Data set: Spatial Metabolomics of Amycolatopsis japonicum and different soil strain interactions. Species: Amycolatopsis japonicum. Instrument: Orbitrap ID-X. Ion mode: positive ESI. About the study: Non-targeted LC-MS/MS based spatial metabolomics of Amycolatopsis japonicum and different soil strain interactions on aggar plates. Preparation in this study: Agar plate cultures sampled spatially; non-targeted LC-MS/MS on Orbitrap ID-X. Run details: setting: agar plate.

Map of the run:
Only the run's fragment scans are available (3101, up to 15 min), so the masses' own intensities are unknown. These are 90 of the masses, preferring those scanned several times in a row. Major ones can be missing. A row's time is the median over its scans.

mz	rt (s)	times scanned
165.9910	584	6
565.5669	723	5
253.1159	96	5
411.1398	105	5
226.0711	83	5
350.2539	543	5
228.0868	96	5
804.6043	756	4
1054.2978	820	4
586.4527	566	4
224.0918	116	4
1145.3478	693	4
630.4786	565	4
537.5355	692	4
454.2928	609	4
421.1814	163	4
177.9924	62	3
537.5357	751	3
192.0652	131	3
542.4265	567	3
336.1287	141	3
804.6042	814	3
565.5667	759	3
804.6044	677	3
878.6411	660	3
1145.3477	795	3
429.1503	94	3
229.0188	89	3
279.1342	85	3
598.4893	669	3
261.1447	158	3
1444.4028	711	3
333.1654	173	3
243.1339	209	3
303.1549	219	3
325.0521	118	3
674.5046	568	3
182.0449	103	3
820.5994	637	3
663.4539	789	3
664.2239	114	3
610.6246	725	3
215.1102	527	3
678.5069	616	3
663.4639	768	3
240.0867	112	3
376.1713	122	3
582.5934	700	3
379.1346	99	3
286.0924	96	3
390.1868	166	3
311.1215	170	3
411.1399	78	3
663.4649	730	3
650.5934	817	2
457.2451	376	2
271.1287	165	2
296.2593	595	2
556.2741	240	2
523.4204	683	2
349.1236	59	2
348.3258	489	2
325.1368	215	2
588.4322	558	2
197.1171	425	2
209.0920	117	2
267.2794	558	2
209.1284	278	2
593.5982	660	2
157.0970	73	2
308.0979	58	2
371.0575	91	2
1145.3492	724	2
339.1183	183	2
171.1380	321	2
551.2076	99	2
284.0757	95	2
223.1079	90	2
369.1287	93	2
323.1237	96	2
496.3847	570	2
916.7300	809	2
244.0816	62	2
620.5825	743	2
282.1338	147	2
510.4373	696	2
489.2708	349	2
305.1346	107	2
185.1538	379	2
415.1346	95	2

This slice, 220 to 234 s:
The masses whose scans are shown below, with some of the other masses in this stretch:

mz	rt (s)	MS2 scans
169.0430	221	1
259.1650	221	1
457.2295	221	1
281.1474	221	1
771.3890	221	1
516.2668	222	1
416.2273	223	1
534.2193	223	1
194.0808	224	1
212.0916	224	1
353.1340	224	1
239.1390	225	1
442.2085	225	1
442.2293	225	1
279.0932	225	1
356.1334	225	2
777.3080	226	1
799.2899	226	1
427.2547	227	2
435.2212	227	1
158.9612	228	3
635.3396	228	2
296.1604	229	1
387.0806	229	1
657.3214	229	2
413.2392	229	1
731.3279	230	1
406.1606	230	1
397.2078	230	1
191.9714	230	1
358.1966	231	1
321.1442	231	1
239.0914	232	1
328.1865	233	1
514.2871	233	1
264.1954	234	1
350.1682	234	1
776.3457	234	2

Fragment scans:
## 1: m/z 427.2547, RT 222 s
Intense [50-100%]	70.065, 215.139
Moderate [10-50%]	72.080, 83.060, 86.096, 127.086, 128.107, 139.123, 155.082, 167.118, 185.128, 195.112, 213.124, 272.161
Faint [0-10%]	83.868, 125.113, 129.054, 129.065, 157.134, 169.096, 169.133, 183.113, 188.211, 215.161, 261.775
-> Assigned ions: 215.139 C10H19N2O3+, 195.112 C10H15N2O2+, 139.123 C8H15N2+, 128.107 C7H14NO+, 127.086 C6H11N2O+, 70.065 C4H8N+. C20H35N4O6+; most likely C20H34N4O6 as [M+H]+. No structure assigned. Estimated probability 0.87.
Ranked candidates for C20H34N4O6 [M+H]+:
  CC(=O)NC(CC(C)C)C(=O)NCC(=O)N1CCCC1C(=O)NC(C(=O)O)C(C)C (in silico): 0.12
  other: 0.88

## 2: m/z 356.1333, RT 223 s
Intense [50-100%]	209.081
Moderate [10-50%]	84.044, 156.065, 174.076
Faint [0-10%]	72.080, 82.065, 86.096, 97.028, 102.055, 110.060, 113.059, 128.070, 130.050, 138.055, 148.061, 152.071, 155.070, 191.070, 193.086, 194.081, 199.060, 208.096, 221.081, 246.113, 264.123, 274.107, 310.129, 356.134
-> Fragments: 209.081 C11H13O4+, 156.065 C7H10NO3+, 84.044 C4H6NO+. C16H22NO8+; most likely C16H21NO8 as [M+H]+. No structure assigned. Estimated probability 0.97. Likely class: Carboxylic acids and derivatives.

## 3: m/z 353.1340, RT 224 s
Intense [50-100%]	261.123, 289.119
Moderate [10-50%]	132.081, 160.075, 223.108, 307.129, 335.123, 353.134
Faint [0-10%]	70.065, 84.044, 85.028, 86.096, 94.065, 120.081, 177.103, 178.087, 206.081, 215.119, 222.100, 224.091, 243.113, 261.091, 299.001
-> Fragments: 335.123 C16H19N2O6+, 289.119 C15H17N2O4+, 261.123 C14H17N2O3+, 223.108 C11H15N2O3+. C16H21N2O7+; most likely C16H20N2O7 as [M+H]+. No structure assigned. Estimated probability 0.75.

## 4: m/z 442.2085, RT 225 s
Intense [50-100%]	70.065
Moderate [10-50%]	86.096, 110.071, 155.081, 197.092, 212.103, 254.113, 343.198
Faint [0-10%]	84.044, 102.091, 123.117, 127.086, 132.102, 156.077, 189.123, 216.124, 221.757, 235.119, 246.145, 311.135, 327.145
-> Assigned ions: 197.092 C9H13N2O3+, 155.081 C7H11N2O2+, 110.071 C5H8N3+, 70.065 C4H8N+. Best ion formula, uncertain: C22H28N5O5+. Estimated probability 0.84.

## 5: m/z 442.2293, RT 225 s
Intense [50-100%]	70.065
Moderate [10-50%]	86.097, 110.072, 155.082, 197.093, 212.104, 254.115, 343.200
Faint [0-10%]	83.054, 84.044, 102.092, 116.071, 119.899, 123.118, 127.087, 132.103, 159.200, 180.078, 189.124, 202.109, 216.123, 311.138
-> By mass alone: 102.092 C5H12NO+, 86.097 C5H12N+, 70.065 C4H8N+.

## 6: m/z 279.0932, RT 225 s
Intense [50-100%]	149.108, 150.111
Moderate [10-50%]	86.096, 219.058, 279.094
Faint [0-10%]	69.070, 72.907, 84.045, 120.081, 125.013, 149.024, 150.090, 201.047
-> By mass alone: 149.108 C9H13N2+, 86.096 C5H12N+.

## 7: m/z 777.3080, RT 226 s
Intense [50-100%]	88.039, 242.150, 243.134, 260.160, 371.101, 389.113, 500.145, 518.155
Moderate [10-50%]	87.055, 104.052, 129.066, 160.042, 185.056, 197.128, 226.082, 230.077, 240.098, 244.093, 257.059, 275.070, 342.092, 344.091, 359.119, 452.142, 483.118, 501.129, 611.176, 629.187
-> By mass alone: 129.066 C5H9N2O2+, 88.039 C3H6NO2+, 87.055 C3H7N2O+.

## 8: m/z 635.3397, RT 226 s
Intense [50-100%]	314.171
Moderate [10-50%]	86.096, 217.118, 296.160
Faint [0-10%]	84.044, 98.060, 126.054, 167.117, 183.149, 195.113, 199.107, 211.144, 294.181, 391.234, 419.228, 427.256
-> Peaks explained: 314.171 C14H24N3O5+, 296.160 C14H22N3O4+, 217.118 C9H17N2O4+, 86.096 C5H12N+. C30H47N6O9+; most likely C30H46N6O9 as [M+H]+. No structure assigned. Estimated probability 0.94.
Ranked candidates for C30H46N6O9 [M+H]+:
  CC(C)CC(NC(=O)C1CCCN1C(=O)C1CCC(=O)N1)C(=O)N1CCCC1C(=O)N1CCCC1C(=O)NC(C(=O)O)C(C)O (in silico): 0.13
  CCC(C)C(NC(=O)C1CCCN1C(=O)C1CCC(=O)N1)C(=O)N1CCCC1C(=O)N1CCCC1C(=O)NC(C(=O)O)C(C)O (in silico): 0.03
  other: 0.84

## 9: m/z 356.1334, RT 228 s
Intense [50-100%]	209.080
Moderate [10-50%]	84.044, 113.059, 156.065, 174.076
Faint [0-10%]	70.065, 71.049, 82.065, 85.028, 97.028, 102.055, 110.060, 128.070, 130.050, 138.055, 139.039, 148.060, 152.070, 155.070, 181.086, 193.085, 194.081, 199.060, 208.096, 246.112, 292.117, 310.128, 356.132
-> Assigned ions: 209.080 C11H13O4+, 156.065 C7H10NO3+. C16H22NO8+; most likely C16H21NO8 as [M+H]+. No structure assigned. Estimated probability 0.97. Likely class: Carboxylic acids and derivatives.

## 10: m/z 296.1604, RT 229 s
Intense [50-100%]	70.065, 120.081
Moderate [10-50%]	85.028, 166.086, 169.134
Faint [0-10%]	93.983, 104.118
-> Peaks explained: 120.081 C8H10N+, 85.028 C4H5O2+, 70.065 C4H8N+. Best ion formula, uncertain: C14H22N3O4+. Estimated probability 0.87.

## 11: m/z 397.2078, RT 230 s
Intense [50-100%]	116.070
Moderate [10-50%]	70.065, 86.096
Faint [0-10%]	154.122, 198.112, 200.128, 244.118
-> Peaks explained: 116.070 C5H10NO2+, 86.096 C5H12N+. C18H29N4O6+; most likely C18H28N4O6 as [M+H]+. No structure assigned. Estimated probability 0.86.
Ranked candidates for C18H28N4O6 [M+H]+:
  CC(C)CC(NC(=O)CNC(=O)C1CCC(=O)N1)C(=O)N1CCCC1C(=O)O (in silico): 0.14
  CCC(C)C(NC(=O)CNC(=O)C1CCC(=O)N1)C(=O)N1CCCC1C(=O)O (in silico): 0.06
  other: 0.80

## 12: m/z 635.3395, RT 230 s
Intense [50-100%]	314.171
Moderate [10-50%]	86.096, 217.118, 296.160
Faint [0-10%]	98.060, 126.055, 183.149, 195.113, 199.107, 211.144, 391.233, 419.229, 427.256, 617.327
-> Peaks explained: 314.171 C14H24N3O5+, 296.160 C14H22N3O4+. C30H47N6O9+; most likely C30H46N6O9 as [M+H]+. No structure assigned. Estimated probability 0.94.
Ranked candidates for C30H46N6O9 [M+H]+:
  CC(C)CC(NC(=O)C1CCCN1C(=O)C1CCC(=O)N1)C(=O)N1CCCC1C(=O)N1CCCC1C(=O)NC(C(=O)O)C(C)O (in silico): 0.13
  CCC(C)C(NC(=O)C1CCCN1C(=O)C1CCC(=O)N1)C(=O)N1CCCC1C(=O)N1CCCC1C(=O)NC(C(=O)O)C(C)O (in silico): 0.03
  other: 0.84

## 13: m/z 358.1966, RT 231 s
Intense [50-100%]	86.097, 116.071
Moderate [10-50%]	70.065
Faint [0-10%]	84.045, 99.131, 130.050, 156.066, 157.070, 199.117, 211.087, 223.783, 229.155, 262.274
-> C16H28N3O6+; most likely C16H27N3O6 as [M+H]+. No structure assigned. Estimated probability 0.96.
Ranked candidates for C16H27N3O6 [M+H]+:
  CCC(C)C(NC(=O)C(CO)NC(C)=O)C(=O)N1CCCC1C(=O)O (in silico): 0.12
  other: 0.88

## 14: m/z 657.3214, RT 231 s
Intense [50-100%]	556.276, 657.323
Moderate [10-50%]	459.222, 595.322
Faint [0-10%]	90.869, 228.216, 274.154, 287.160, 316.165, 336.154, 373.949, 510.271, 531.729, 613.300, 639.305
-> Appears at about the same time as scan 8, and together they fit one molecule, C30H46N6O9, as [M+H]+ there and [M+Na]+ here. The ion is then C30H46N6NaO9+.
Ranked candidates for C30H46N6O9 [M+Na]+:
  CC(C)CC(NC(=O)C1CCCN1C(=O)C1CCC(=O)N1)C(=O)N1CCCC1C(=O)N1CCCC1C(=O)NC(C(=O)O)C(C)O (in silico): 0.13
  CCC(C)C(NC(=O)C1CCCN1C(=O)C1CCC(=O)N1)C(=O)N1CCCC1C(=O)N1CCCC1C(=O)NC(C(=O)O)C(C)O (in silico): 0.07
  other: 0.80

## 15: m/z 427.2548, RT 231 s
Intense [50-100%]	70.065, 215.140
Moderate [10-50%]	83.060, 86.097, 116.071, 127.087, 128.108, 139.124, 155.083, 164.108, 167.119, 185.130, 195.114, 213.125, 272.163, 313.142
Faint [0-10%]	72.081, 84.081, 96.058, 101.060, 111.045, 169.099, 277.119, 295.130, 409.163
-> Peaks explained: 128.108 C7H14NO+, 127.087 C6H11N2O+, 86.097 C5H12N+, 70.065 C4H8N+. C20H35N4O6+; most likely C20H34N4O6 as [M+H]+. No structure assigned. Estimated probability 0.86.
Ranked candidates for C20H34N4O6 [M+H]+:
  CC(=O)NC(CC(C)C)C(=O)NCC(=O)N1CCCC1C(=O)NC(C(=O)O)C(C)C (in silico): 0.12
  other: 0.88

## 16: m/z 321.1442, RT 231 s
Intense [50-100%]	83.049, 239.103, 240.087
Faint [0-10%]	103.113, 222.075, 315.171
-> C16H21N2O5+; most likely C16H20N2O5 as [M+H]+. No structure assigned. Estimated probability 0.73.

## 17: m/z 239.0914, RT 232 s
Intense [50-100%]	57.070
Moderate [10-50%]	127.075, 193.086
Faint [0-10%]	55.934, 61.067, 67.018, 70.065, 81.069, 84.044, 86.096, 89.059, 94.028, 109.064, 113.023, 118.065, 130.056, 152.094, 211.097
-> Fragments: 211.097 C11H15O4+, 193.086 C11H13O3+, 127.075 C7H11O2+, 89.059 C4H9O2+, 81.069 C6H9+, 57.070 C4H9+. Ion formula C12H15O5+; adduct and structure open. Estimated probability 0.97.

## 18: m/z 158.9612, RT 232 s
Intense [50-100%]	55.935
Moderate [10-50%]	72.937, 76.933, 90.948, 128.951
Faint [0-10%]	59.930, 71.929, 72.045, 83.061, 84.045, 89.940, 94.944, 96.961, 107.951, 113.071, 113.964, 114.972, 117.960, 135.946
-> Reads as inorganic or metal-containing ion. Estimated probability 0.80.

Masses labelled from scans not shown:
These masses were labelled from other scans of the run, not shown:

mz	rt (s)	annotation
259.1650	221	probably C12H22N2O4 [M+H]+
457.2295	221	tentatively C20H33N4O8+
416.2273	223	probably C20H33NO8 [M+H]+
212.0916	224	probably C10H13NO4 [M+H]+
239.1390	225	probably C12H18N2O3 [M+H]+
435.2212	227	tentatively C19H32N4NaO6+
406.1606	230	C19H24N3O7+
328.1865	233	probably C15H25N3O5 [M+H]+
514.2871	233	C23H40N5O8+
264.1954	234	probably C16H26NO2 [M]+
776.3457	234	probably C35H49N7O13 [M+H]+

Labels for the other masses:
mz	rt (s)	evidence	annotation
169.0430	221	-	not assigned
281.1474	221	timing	probably [M+Na]+ of the molecule that gives 259.1650 (C12H22N2O4)
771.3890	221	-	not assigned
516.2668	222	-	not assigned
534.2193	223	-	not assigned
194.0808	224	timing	probably [M+H-H2O]+ of the molecule that gives 212.0916 (C10H13NO4)
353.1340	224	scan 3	probably C16H20N2O7 [M+H]+
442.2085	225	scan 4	tentatively C22H28N5O5+
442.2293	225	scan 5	not assigned
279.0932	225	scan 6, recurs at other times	not assigned (perhaps background, or a peak's tail)
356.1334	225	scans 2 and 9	probably C16H21NO8 [M+H]+
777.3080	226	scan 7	not assigned
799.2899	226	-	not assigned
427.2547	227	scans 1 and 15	probably C20H34N4O6 [M+H]+
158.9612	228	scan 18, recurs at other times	probably an inorganic or metal-containing ion (perhaps background, or a peak's tail)
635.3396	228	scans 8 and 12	probably C30H46N6O9 [M+H]+
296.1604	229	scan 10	tentatively C14H22N3O4+
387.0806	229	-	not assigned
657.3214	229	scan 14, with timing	probably [M+Na]+ of the molecule that gives 635.3396 (C30H46N6O9)
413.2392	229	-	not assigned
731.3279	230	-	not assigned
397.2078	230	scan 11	probably C18H28N4O6 [M+H]+
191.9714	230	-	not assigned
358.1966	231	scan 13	probably C16H27N3O6 [M+H]+
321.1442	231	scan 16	probably C16H20N2O5 [M+H]+
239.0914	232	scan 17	C12H15O5+
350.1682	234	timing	probably [M+Na]+ of the molecule that gives 328.1865 (C15H25N3O5)

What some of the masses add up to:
- At 221 s, 2 masses probably come from one molecule, C12H22N2O4: 259.1650 [M+H]+ and 281.1474 [M+Na]+.
- At 224 s, 2 masses probably come from one molecule, C10H13NO4: 212.0916 [M+H]+ and 194.0808 [M+H-H2O]+.
- At 228 s, 2 masses probably come from one molecule, C30H46N6O9: 635.3396 [M+H]+ and 657.3214 [M+Na]+.
- At 233 s, 2 masses probably come from one molecule, C15H25N3O5: 328.1865 [M+H]+ and 350.1682 [M+Na]+.